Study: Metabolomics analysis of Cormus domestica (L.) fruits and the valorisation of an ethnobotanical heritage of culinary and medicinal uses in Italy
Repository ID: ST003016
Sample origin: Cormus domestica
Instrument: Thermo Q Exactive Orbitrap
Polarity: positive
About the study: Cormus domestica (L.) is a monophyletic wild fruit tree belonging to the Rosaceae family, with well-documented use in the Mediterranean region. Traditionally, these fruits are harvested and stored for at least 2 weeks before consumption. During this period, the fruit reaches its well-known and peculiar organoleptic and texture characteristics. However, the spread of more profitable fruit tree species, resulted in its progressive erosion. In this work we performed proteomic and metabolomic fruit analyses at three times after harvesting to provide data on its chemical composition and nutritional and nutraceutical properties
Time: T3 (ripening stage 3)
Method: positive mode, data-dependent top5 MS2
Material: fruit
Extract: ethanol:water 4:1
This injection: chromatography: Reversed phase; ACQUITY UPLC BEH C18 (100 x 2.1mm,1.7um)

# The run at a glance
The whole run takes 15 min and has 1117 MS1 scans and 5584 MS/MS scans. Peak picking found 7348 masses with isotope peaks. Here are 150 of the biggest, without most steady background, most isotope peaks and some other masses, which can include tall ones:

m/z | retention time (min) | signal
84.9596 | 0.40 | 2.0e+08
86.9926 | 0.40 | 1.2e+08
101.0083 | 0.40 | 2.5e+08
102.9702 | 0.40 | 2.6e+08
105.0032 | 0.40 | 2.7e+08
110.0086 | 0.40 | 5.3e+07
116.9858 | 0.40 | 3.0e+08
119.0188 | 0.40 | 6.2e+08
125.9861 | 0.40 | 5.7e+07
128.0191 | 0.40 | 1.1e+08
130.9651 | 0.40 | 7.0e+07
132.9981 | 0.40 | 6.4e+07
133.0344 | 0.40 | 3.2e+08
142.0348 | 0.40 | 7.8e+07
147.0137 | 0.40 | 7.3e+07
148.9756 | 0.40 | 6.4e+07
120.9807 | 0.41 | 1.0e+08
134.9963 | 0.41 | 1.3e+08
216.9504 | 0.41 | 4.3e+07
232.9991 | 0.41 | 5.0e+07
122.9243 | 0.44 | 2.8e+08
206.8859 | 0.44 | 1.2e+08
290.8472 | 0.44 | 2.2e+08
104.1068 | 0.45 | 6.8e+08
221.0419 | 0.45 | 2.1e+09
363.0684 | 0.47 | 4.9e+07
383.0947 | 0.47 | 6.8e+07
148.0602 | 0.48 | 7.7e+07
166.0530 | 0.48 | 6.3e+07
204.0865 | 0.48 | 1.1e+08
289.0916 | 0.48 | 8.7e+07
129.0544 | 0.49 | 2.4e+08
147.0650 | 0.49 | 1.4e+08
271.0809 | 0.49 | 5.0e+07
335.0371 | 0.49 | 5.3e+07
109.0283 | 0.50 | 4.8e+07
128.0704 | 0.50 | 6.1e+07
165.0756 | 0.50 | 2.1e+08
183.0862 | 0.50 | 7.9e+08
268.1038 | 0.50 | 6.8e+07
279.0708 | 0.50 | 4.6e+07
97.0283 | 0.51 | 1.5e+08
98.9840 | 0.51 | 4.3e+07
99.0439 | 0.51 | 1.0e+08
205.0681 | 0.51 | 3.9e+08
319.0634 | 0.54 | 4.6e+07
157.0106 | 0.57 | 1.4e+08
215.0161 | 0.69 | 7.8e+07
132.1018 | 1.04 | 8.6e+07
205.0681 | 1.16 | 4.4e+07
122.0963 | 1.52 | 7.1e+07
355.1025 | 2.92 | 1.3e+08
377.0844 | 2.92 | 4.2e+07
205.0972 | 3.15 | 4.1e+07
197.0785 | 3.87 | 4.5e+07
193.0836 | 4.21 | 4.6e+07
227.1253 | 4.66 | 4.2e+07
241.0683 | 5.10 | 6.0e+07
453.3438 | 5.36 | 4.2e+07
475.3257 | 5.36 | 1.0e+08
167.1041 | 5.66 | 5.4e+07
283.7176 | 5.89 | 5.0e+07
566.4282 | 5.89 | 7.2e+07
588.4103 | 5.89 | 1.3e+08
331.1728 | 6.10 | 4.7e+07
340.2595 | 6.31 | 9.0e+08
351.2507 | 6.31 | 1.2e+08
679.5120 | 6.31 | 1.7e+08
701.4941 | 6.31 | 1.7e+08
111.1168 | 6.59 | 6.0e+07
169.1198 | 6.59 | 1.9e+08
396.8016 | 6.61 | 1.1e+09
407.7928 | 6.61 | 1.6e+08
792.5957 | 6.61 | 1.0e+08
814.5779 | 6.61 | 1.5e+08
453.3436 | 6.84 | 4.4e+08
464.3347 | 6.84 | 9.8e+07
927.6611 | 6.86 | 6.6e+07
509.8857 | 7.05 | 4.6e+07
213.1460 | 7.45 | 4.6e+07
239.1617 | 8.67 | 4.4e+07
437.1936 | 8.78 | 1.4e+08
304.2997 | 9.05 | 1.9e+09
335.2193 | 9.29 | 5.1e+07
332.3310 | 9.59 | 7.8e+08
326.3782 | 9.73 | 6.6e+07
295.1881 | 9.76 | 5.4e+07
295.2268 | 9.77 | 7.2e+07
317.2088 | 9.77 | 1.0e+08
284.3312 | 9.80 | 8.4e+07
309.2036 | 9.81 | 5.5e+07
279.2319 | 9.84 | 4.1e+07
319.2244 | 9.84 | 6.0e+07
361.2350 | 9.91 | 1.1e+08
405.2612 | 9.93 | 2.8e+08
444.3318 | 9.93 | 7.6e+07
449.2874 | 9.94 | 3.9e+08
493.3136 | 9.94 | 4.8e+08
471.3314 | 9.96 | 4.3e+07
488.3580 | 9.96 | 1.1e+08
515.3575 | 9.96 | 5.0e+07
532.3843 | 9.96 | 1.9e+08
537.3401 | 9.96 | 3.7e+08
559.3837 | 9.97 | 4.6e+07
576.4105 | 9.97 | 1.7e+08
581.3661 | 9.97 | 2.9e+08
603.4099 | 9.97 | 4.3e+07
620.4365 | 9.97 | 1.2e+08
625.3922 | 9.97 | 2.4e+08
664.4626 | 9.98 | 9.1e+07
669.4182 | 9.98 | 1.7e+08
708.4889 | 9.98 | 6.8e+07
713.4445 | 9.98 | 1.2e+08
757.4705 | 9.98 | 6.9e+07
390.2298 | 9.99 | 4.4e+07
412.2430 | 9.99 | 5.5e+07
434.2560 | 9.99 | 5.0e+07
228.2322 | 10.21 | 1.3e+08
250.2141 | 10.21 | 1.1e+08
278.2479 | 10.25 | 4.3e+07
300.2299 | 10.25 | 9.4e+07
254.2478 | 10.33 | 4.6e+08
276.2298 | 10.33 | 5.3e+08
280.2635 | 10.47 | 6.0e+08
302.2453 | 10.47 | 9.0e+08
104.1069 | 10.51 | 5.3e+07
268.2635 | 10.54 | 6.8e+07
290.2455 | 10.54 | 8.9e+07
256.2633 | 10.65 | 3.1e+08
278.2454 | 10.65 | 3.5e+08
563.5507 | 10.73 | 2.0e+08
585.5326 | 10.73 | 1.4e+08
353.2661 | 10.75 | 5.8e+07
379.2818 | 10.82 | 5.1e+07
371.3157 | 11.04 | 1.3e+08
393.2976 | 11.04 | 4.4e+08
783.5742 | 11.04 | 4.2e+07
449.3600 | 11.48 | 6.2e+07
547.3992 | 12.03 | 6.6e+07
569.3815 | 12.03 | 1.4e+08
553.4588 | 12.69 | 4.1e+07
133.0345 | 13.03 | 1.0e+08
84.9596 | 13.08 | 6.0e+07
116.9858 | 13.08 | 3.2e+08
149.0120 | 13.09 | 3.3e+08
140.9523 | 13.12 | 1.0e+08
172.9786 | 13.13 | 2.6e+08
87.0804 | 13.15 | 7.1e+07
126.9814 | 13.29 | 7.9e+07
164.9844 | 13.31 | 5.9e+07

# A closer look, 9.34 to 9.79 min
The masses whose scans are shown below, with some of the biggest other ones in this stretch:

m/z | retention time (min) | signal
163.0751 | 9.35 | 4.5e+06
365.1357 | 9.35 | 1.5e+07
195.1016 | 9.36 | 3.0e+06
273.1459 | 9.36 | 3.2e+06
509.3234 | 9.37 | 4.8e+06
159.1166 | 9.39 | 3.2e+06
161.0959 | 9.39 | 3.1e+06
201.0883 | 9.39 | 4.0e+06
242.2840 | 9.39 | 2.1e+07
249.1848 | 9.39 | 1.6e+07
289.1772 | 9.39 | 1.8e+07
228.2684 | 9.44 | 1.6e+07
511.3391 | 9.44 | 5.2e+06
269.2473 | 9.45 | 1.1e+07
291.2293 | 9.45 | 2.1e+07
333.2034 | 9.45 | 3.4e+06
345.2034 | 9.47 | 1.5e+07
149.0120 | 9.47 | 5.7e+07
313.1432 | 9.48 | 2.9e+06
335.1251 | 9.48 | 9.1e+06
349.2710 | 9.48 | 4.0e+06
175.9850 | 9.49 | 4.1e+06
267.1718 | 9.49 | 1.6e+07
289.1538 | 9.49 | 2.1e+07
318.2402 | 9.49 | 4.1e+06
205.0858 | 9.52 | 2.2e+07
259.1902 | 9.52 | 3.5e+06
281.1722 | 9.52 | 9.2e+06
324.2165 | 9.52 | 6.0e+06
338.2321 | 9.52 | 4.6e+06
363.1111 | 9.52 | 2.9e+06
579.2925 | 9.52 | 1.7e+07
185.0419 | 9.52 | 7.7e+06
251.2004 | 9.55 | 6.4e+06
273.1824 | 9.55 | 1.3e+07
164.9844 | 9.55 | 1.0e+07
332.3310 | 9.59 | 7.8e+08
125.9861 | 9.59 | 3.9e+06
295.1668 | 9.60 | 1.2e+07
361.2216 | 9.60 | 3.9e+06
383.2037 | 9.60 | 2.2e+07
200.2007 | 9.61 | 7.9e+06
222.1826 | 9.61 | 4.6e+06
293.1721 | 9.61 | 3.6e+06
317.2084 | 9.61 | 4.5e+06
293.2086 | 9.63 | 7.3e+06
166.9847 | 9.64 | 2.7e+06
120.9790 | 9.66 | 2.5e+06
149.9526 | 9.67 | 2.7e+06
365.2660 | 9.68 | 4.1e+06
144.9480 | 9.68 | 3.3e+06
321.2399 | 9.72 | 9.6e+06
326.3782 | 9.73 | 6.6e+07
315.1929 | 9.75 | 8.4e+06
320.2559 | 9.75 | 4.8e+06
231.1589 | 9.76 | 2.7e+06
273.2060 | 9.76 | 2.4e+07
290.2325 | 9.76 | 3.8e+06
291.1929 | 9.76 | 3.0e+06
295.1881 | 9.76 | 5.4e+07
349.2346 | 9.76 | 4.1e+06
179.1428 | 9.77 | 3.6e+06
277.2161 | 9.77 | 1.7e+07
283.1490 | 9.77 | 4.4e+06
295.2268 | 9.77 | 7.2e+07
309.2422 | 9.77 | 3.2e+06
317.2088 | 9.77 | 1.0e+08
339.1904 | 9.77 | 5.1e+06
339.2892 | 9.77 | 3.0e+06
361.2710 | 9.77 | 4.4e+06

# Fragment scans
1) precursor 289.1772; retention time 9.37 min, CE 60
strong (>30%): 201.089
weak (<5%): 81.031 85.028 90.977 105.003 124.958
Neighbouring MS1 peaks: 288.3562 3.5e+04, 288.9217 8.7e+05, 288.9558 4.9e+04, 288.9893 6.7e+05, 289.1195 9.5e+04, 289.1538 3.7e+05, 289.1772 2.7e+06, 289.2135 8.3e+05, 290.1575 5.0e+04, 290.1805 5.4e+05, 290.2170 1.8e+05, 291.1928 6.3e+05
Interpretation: Ranked ion formulas (unconfirmed): C16H26NaO3+, score 0.11. The spectrum may be mixed.

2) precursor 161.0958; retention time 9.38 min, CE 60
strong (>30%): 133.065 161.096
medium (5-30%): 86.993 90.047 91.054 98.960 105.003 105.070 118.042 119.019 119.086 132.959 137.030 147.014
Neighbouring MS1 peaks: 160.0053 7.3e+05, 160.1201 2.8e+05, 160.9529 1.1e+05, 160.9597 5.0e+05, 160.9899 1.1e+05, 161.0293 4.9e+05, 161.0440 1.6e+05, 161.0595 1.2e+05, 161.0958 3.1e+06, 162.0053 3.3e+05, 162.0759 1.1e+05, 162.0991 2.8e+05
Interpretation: Best ion formula, uncertain: C11H13O+.
Fragment ions: m/z 91.054 C7H7+ (C4H6O lost) | m/z 105.070 C8H9+ (C3H4O lost) | m/z 118.042 C8H6O+• | m/z 119.086 C9H11+ (C2H2O lost) | m/z 133.065 C9H9O+ (C2H4 lost) | m/z 161.096 precursor

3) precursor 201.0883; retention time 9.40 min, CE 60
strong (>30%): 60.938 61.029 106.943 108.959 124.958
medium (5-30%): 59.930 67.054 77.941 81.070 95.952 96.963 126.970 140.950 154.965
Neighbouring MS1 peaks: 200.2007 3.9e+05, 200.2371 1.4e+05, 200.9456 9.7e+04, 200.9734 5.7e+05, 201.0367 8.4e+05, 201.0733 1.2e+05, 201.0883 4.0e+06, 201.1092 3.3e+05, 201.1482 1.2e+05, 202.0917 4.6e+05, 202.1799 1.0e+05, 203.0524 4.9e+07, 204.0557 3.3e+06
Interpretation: Small ions: 81.070 C6H9+, 67.054 C5H7+, 61.029 C2H5O2+.

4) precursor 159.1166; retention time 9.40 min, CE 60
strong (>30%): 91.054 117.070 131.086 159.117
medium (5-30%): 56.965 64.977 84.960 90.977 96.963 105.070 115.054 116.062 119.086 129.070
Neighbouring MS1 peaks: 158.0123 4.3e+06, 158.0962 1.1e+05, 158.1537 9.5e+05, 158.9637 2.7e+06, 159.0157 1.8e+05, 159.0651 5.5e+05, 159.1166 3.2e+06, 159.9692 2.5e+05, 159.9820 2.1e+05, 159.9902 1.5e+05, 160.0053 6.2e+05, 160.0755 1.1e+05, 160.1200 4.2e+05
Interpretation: Best ion formula, uncertain: C12H15+. The spectrum may be mixed.
Fragment ions: m/z 91.054 C7H7+ (C5H8 lost) | m/z 105.070 C8H9+ (C4H6 lost) | m/z 115.054 C9H7+ (C3H8 lost) | m/z 116.062 C9H8+• | m/z 117.070 C9H9+ (C3H6 lost) | m/z 119.086 C9H11+ (C3H4 lost) | m/z 129.070 C10H9+ (C2H6 lost) | m/z 131.086 C10H11+ (C2H4 lost) | m/z 159.117 precursor

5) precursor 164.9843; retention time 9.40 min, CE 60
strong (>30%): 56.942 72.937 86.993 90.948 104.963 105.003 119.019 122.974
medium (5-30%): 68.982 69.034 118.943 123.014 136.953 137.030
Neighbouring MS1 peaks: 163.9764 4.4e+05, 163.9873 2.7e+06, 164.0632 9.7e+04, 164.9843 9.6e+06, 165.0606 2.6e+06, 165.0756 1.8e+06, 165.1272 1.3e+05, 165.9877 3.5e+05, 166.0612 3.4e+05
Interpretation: Likely inorganic or metal-containing ion.

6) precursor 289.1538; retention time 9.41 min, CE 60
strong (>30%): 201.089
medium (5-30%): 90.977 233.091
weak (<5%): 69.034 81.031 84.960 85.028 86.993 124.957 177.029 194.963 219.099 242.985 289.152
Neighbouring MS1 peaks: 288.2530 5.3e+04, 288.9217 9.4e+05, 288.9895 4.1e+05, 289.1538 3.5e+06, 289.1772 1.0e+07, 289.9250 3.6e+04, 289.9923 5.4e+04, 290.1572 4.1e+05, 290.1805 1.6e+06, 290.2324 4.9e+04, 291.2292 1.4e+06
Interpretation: Composition C12H27NaO4P+; not identified further. This ion alone may not settle the call. Much of the strong signal is not assigned to this ion. The spectrum may be mixed.

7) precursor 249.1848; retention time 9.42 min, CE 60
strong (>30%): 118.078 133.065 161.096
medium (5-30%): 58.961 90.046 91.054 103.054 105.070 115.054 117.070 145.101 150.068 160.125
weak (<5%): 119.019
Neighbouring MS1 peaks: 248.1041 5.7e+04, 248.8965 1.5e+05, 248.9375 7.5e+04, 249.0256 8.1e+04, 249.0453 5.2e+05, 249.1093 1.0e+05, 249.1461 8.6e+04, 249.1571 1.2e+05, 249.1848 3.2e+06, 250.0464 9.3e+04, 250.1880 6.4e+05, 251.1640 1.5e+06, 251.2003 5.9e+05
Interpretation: Likely formula C16H24O2 ([M+H]+, ion C16H25O2+).
Fragment ions: m/z 91.054 C7H7+ | m/z 103.054 C8H7+ | m/z 105.070 C8H9+ | m/z 115.054 C9H7+ | m/z 117.070 C9H9+ | m/z 118.078 C9H10+• | m/z 133.065 C9H9O+ | m/z 145.101 C11H13+ | m/z 161.096 C11H13O+ (C5H12O lost)

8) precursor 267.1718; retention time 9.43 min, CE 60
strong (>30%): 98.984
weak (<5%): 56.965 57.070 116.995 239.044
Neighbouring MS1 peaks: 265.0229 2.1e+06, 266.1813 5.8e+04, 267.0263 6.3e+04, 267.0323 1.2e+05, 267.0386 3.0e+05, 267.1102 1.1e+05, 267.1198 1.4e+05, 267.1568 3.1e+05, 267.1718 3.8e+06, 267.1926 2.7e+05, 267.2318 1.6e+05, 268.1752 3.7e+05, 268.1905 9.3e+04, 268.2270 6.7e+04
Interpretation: Tentatively Tributyl phosphate, CCCCOP(=O)(OCCCC)OCCCC or a related isomer (C12H27O4P, [M+H]+). Class: Organic phosphoric acids and derivatives.
Structure candidates for C12H27O4P [M+H]+, most likely first: Tributyl phosphate, CCCCOP(=O)(OCCCC)OCCCC: 0.46 | Triisobutyl phosphate, CC(C)COP(=O)(OCC(C)C)OCC(C)C: 0.13 | other: 0.41
Fragment ions: m/z 98.984 H4O4P+

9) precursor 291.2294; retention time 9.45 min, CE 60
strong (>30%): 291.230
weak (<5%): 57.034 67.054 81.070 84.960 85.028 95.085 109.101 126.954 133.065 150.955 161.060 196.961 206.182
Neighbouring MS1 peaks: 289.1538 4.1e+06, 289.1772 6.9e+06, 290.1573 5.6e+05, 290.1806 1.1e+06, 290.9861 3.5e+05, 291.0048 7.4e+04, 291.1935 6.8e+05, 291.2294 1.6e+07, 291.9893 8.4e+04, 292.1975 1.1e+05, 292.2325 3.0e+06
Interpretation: Composition C17H32NaO2+; not identified further. This ion alone may not settle the call.

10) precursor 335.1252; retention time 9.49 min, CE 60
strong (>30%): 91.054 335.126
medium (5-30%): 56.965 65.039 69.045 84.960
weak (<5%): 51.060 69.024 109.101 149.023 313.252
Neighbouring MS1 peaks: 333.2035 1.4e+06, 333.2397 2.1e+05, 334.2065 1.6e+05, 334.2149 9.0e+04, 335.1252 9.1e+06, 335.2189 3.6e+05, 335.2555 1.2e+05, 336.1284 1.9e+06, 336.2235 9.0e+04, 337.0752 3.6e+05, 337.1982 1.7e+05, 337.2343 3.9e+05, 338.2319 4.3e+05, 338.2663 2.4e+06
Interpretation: [M+Na]+ of C19H20O4; probably Benzyl butyl phthalate, CCCCOC(=O)c1ccccc1C(=O)OCc1ccccc1 or a near isomer. Class: Benzene and substituted derivatives.
Fragment ions: m/z 65.039 C5H5+ | m/z 91.054 C7H7+ | m/z 109.101 C8H13+ | m/z 335.126 precursor

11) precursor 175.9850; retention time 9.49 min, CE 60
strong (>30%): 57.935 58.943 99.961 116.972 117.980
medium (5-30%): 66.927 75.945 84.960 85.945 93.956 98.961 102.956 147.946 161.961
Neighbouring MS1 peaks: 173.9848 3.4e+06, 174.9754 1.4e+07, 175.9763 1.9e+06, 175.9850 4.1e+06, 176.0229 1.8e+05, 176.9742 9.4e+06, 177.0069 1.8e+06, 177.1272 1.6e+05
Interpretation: Likely inorganic or metal-containing ion.

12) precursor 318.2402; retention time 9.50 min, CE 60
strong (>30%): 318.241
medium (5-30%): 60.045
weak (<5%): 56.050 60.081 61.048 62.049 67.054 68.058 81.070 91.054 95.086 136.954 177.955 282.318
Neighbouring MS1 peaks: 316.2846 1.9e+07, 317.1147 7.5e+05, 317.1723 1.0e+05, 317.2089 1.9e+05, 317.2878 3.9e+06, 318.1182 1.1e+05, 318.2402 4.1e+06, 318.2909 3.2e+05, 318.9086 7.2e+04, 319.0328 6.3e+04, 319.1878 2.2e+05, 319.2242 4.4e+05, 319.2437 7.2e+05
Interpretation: Small ions: 95.086 C7H11+, 91.054 C7H7+, 81.070 C6H9+, 67.054 C5H7+, 60.081 C3H10N+, 60.045 C2H6NO+, 56.050 C3H6N+. Ranked ion formulas (unconfirmed): C18H33NNaO2+, score 0.09.

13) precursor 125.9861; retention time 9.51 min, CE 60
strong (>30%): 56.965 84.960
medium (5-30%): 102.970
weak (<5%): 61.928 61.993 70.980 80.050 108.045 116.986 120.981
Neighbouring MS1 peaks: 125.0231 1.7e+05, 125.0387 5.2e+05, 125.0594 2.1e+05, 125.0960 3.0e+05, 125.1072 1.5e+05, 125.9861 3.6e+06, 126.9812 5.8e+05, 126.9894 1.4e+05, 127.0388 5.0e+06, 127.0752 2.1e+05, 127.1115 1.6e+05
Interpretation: Reads as calcium adduct ion (CaC3H4NO2+).

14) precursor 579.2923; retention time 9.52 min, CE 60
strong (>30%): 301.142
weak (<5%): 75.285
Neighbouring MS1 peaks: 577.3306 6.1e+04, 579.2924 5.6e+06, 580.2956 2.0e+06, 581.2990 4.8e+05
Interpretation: Composition C32H44NaO8+; not identified further. A better scan would help confirm this.
Fragment ions: m/z 301.142 C16H22NaO4+

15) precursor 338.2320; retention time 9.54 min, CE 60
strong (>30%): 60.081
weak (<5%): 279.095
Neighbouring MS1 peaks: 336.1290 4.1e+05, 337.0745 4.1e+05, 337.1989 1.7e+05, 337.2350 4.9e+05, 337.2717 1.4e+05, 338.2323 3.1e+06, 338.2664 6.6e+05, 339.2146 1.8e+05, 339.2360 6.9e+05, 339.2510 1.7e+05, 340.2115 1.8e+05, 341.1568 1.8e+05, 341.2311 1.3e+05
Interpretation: Best ion formula, uncertain: C19H32NO4+. A better scan would help confirm this.
Fragment ions: m/z 60.081 C3H10N+

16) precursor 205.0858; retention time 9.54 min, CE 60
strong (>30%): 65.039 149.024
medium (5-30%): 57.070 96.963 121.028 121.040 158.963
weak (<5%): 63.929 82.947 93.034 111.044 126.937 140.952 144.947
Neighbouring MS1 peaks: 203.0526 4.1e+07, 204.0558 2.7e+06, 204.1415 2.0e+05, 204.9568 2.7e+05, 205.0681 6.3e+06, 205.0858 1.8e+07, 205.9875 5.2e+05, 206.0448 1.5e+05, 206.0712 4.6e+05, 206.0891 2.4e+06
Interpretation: Tentatively Monobutyl phthalate, CCCCOC(=O)c1ccccc1C(=O)O (C12H14O4, [M+H-H2O]+). Class: Benzene and substituted derivatives.
Structure candidates for C12H14O4 [M+H-H2O]+, most likely first: Monobutyl phthalate, CCCCOC(=O)c1ccccc1C(=O)O: 0.69 | other: 0.31
Fragment ions: m/z 57.070 C4H9+ | m/z 65.039 C5H5+ | m/z 93.034 C6H5O+ | m/z 111.044 C6H7O2+ (C6H6O lost) | m/z 121.028 C7H5O2+ (C5H8O lost) | m/z 149.024 C8H5O3+ (C4H8 lost)

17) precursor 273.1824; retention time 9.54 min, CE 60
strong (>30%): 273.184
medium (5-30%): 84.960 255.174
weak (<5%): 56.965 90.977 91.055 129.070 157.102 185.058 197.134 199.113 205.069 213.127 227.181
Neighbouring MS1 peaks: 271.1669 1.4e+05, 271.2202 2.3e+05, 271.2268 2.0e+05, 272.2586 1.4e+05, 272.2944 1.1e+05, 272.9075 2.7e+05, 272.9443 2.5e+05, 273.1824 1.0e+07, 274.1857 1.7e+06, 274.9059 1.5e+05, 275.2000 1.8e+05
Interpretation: Composition C16H26NaO2+; not identified further. This ion alone may not settle the call.

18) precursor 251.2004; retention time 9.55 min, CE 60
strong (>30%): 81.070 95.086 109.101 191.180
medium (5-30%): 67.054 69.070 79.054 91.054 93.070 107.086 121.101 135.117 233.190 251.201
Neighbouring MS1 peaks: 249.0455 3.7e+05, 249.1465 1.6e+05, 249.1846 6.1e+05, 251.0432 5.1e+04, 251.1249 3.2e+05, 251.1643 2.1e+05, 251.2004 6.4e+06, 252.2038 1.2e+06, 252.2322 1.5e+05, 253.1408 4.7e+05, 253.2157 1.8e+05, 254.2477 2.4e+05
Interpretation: [M+H]+, C16H26O2, CC1(C)CCCC2(C)C1CCC1(C)OC(=O)CC12, Sclareolide [level 2]. Compound class: Naphthofurans.
Fragment ions: m/z 67.054 C5H7+ | m/z 69.070 C5H9+ | m/z 79.054 C6H7+ | m/z 81.070 C6H9+ | m/z 91.054 C7H7+ | m/z 93.070 C7H9+ | m/z 95.086 C7H11+ | m/z 107.086 C8H11+ | m/z 109.101 C8H13+ | m/z 121.101 C9H13+ | m/z 135.117 C10H15+ | m/z 191.180 C14H23+ (C2H4O2 lost) | m/z 233.190 C16H25O+ (H2O lost) | m/z 251.201 precursor

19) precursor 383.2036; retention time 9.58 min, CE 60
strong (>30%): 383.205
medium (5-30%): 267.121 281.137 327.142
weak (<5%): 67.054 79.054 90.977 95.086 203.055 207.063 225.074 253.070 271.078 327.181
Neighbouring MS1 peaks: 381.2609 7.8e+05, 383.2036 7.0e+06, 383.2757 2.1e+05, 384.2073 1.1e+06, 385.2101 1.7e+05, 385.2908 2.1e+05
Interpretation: [M+Na]+ of C18H32O7, probably Tributyl citrate, CCCCOC(=O)CC(O)(CC(=O)OCCCC)C(=O)OCCCC. Class: Carboxylic acids and derivatives.
Structure candidates for C18H32O7 [M+Na]+, most likely first: Tributyl citrate, CCCCOC(=O)CC(O)(CC(=O)OCCCC)C(=O)OCCCC: 0.88 | tris(2-methylpropyl) 2-hydroxypropane-1,2,3-tricarboxylate, CC(C)COC(=O)CC(O)(CC(=O)OCC(C)C)C(=O)OCC(C)C: 0.06 | other: 0.06
Fragment ions: m/z 207.063 C9H12NaO4+ | m/z 267.121 C12H20NaO5+ | m/z 281.137 C13H22NaO5+ | m/z 327.142 C14H24NaO7+ (C4H8 lost) | m/z 327.181 C17H27O6+ | m/z 383.205 precursor

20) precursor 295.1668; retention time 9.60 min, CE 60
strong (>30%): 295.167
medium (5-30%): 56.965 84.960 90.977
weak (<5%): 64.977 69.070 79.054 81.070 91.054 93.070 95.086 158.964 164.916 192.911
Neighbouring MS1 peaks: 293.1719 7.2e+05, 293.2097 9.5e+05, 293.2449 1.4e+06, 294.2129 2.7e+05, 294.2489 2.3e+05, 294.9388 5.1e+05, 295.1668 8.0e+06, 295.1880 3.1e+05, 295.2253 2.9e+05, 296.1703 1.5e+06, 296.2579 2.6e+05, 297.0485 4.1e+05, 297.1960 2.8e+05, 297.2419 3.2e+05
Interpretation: Best ion formula, uncertain: C18H24NaO2+. This ion alone may not settle the call.

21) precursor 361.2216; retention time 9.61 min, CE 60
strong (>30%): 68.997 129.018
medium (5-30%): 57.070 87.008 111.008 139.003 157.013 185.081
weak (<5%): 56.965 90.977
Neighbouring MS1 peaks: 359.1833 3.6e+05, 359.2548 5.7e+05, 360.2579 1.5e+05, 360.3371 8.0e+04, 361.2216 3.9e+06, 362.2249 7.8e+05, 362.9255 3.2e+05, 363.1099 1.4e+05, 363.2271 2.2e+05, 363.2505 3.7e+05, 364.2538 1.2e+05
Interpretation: Elutes with scan 19, and the two masses fit one molecule, C18H32O7, as [M+Na]+ there and [M+H]+ here. Level 2: Tributyl citrate | C18H32O7 | [M+H]+ | CCCCOC(=O)CC(O)(CC(=O)OCCCC)C(=O)OCCCC. Class: Organic acids and derivatives / Carboxylic acids and derivatives.
Fragment ions: m/z 57.070 C4H9+ (*CCCC) | m/z 68.997 C3HO2+ | m/z 87.008 C3H3O3+ | m/z 111.008 C5H3O3+ | m/z 129.018 C5H5O4+ | m/z 157.013 C6H5O5+ | m/z 185.081 C9H13O4+

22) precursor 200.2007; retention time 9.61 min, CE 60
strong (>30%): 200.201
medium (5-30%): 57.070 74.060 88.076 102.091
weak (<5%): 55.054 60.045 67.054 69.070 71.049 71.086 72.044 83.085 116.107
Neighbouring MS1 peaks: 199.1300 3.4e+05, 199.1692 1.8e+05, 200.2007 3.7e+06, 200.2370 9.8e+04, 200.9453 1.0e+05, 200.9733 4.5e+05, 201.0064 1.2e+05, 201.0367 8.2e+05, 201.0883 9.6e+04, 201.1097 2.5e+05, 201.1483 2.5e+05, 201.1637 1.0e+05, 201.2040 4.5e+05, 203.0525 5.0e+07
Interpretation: [M+H]+ of C12H25NO; probably Dodecanamide, CCCCCCCCCCCC(N)=O or a near isomer. Class: Fatty Acyls.
Fragment ions: m/z 55.054 C4H7+ | m/z 57.070 C4H9+ | m/z 60.045 C2H6NO+ | m/z 67.054 C5H7+ | m/z 69.070 C5H9+ | m/z 71.049 C4H7O+ | m/z 71.086 C5H11+ | m/z 72.044 C3H6NO+ | m/z 74.060 C3H8NO+ | m/z 83.085 C6H11+ | m/z 88.076 C4H10NO+ | m/z 102.091 C5H12NO+ (C7H14 lost) | m/z 116.107 C6H14NO+ (C6H12 lost) | m/z 200.201 precursor

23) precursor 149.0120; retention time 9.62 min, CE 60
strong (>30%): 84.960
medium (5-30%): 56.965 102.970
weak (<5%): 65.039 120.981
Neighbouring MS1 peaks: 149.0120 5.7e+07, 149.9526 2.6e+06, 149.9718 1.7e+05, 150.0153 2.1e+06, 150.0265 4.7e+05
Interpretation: Reads as calcium adduct ion (CaC3H9O4+).

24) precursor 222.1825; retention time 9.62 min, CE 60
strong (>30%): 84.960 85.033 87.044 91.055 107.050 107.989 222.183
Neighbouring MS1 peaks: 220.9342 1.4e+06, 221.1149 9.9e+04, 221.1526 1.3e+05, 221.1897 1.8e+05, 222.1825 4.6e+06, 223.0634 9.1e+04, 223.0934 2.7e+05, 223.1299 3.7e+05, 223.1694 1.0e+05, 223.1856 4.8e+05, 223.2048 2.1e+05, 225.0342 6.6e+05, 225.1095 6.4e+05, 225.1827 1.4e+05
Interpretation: Appears at about the same time as scan 22, and the two masses fit one molecule, C12H25NO, as [M+H]+ there and [M+Na]+ here. The ion is then C12H25NNaO+.

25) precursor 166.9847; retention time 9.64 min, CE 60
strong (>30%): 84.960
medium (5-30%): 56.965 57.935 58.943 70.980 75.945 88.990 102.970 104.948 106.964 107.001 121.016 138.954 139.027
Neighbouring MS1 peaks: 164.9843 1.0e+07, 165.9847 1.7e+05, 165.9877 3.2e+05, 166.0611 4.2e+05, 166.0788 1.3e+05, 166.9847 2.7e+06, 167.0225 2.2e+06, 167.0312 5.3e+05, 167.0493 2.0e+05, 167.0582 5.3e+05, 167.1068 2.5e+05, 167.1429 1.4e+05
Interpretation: Likely inorganic or metal-containing ion. The spectrum may be mixed.

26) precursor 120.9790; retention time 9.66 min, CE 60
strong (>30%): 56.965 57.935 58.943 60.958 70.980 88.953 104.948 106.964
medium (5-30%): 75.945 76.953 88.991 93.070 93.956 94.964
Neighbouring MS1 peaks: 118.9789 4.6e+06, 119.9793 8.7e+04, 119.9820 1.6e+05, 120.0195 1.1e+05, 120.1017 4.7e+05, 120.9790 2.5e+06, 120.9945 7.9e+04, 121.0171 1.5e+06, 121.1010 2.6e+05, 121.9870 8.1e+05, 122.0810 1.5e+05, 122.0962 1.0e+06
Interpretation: Likely inorganic or metal-containing ion.

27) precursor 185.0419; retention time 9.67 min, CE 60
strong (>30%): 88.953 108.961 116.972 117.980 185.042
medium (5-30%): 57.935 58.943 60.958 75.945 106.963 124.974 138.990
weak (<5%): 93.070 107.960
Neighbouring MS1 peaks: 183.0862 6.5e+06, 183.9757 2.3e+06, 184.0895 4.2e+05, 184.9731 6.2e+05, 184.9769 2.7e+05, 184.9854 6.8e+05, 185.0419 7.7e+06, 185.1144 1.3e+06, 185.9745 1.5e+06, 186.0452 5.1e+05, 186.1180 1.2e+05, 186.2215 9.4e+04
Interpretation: Likely inorganic or metal-containing ion.

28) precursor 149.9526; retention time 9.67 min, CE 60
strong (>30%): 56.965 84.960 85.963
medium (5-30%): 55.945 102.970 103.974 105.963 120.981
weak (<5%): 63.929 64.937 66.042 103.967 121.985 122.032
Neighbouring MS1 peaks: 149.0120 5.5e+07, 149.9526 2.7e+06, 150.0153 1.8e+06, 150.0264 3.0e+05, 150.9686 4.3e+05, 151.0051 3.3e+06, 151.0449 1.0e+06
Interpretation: Likely inorganic or metal-containing ion. The spectrum may be mixed.

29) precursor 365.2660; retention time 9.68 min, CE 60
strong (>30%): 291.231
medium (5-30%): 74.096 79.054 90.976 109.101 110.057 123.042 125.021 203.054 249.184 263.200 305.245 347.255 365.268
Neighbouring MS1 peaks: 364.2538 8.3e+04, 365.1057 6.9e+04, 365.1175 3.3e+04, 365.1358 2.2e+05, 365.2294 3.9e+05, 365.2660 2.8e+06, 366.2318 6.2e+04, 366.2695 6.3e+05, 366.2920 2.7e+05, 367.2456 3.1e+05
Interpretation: Best ion formula, uncertain: C20H38NaO4+.
Fragment ions: m/z 79.054 C6H7+ | m/z 109.101 C8H13+ | m/z 123.042 C5H8NaO2+ | m/z 125.021 C4H6NaO3+ | m/z 291.231 C17H32NaO2+ (C3H6O2 lost) | m/z 305.245 C18H34NaO2+ (C2H4O2 lost) | m/z 347.255 C20H36NaO3+ (H2O lost) | m/z 365.268 precursor

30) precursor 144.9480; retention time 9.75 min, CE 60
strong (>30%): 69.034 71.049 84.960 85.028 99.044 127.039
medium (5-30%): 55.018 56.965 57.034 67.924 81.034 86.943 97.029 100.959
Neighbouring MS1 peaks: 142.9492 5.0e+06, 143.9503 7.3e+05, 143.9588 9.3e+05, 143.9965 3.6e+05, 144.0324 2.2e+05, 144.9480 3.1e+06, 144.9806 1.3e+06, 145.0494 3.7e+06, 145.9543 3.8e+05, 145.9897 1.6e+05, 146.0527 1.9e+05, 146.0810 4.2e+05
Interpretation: Likely inorganic or metal-containing ion. The spectrum may be mixed.

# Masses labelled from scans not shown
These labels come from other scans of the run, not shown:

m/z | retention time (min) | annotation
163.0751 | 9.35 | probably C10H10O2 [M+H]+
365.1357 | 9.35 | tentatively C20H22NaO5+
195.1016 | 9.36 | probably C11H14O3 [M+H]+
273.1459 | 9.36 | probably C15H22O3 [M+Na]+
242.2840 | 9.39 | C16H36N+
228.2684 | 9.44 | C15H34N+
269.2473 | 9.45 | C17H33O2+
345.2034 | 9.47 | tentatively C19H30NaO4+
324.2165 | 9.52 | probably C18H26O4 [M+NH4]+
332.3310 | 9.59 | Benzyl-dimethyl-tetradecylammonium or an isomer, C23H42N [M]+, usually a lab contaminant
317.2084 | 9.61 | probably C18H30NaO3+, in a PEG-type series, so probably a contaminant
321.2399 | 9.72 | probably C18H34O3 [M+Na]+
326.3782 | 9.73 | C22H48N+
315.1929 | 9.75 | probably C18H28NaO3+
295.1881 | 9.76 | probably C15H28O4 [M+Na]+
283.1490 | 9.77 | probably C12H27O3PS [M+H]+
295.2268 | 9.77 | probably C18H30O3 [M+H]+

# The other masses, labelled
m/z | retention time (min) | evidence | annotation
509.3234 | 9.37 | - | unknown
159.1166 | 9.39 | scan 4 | tentatively C12H15+ (the spectrum may be mixed)
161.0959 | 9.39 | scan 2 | tentatively C11H13O+
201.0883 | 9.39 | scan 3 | unknown
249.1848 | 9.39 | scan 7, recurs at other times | probably C16H24O2 [M+H]+ (perhaps background, or a peak's tail)
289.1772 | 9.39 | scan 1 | unknown
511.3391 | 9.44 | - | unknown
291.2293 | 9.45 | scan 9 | probably C17H32NaO2+
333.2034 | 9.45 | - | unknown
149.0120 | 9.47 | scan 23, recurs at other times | probably a calcium adduct ion (perhaps background, or a peak's tail)
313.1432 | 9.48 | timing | probably [M+H]+ of the molecule that gives 335.1251 (likely Benzyl butyl phthalate or an isomer), usually a lab contaminant
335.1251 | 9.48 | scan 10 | likely Benzyl butyl phthalate or an isomer, C19H20O4 [M+Na]+, usually a lab contaminant
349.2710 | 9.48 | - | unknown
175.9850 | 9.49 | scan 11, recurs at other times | probably an inorganic or metal-containing ion (perhaps background, or a peak's tail)
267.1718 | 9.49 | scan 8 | tentatively Tributyl phosphate or an isomer, C12H27O4P [M+H]+, usually a lab contaminant
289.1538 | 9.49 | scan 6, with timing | probably [M+Na]+ of the molecule that gives 267.1718 (tentatively Tributyl phosphate or an isomer), usually a lab contaminant
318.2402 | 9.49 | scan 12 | unknown
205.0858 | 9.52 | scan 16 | tentatively Monobutyl phthalate, C12H14O4 [M+H-H2O]+, usually a lab contaminant
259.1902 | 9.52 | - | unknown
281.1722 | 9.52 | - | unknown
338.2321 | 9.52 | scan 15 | tentatively C19H32NO4+
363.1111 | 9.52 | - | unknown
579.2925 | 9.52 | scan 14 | probably C32H44NaO8+
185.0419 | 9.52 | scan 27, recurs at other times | probably an inorganic or metal-containing ion (perhaps background, or a peak's tail)
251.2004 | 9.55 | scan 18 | putatively Sclareolide, C16H26O2 [M+H]+
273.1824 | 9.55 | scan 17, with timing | probably [M+Na]+ of the molecule that gives 251.2004 (putatively Sclareolide)
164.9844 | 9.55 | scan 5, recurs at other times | probably an inorganic or metal-containing ion (perhaps background, or a peak's tail)
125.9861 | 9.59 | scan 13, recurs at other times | probably a calcium adduct ion (perhaps background, or a peak's tail)
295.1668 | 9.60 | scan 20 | tentatively C18H24NaO2+
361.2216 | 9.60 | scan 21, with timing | probably [M+H]+ of the molecule that gives 383.2037 (likely Tributyl citrate), usually a lab contaminant
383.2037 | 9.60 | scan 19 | likely Tributyl citrate, C18H32O7 [M+Na]+, usually a lab contaminant
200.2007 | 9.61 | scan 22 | likely Dodecanamide or an isomer, C12H25NO [M+H]+, usually a lab contaminant
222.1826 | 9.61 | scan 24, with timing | probably [M+Na]+ of the molecule that gives 200.2007 (likely Dodecanamide or an isomer), usually a lab contaminant
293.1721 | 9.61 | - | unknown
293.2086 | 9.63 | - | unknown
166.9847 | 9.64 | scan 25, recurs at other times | probably an inorganic or metal-containing ion (perhaps background, or a peak's tail)
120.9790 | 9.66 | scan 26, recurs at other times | probably an inorganic or metal-containing ion (perhaps background, or a peak's tail)
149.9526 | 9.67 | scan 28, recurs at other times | probably an inorganic or metal-containing ion (perhaps background, or a peak's tail)
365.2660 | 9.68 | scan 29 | tentatively C20H38NaO4+
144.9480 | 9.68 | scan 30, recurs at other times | probably an inorganic or metal-containing ion (perhaps background, or a peak's tail)
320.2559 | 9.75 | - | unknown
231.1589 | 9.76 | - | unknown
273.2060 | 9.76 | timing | probably [M+H]+ of the molecule that gives 295.1881 (C15H28O4)
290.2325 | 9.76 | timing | probably [M+NH4]+ of the molecule that gives 295.1881 (C15H28O4)
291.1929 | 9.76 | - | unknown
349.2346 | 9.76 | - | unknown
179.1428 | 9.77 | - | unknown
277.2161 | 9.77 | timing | probably [M+H-H2O]+ of the molecule that gives 295.2268 (C18H30O3)
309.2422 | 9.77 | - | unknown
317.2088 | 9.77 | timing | probably [M+Na]+ of the molecule that gives 295.2268 (C18H30O3)
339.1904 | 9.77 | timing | probably [M+2Na-H]+ of the molecule that gives 295.2268 (C18H30O3)
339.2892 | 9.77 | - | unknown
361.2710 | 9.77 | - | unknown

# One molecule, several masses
- At 9.48 min, 2 masses probably come from one molecule, likely Benzyl butyl phthalate or an isomer (C19H20O4), usually a lab contaminant: 335.1251 [M+Na]+ and 313.1432 [M+H]+.
- At 9.49 min, 2 masses probably come from one molecule, tentatively Tributyl phosphate or an isomer (C12H27O4P), usually a lab contaminant: 267.1718 [M+H]+ and 289.1538 [M+Na]+.
- At 9.55 min, 2 masses probably come from one molecule, putatively Sclareolide (C16H26O2): 251.2004 [M+H]+ and 273.1824 [M+Na]+.
- At 9.60 min, 2 masses probably come from one molecule, likely Tributyl citrate (C18H32O7), usually a lab contaminant: 383.2037 [M+Na]+ and 361.2216 [M+H]+.
- At 9.61 min, 2 masses probably come from one molecule, likely Dodecanamide or an isomer (C12H25NO), usually a lab contaminant: 200.2007 [M+H]+ and 222.1826 [M+Na]+.
- At 9.76 min, 3 masses probably come from one molecule, C15H28O4: 295.1881 [M+Na]+, 273.2060 [M+H]+ and 290.2325 [M+NH4]+.
- At 9.77 min, 4 masses probably come from one molecule, C18H30O3: 295.2268 [M+H]+, 317.2088 [M+Na]+, 277.2161 [M+H-H2O]+ and 339.1904 [M+2Na-H]+.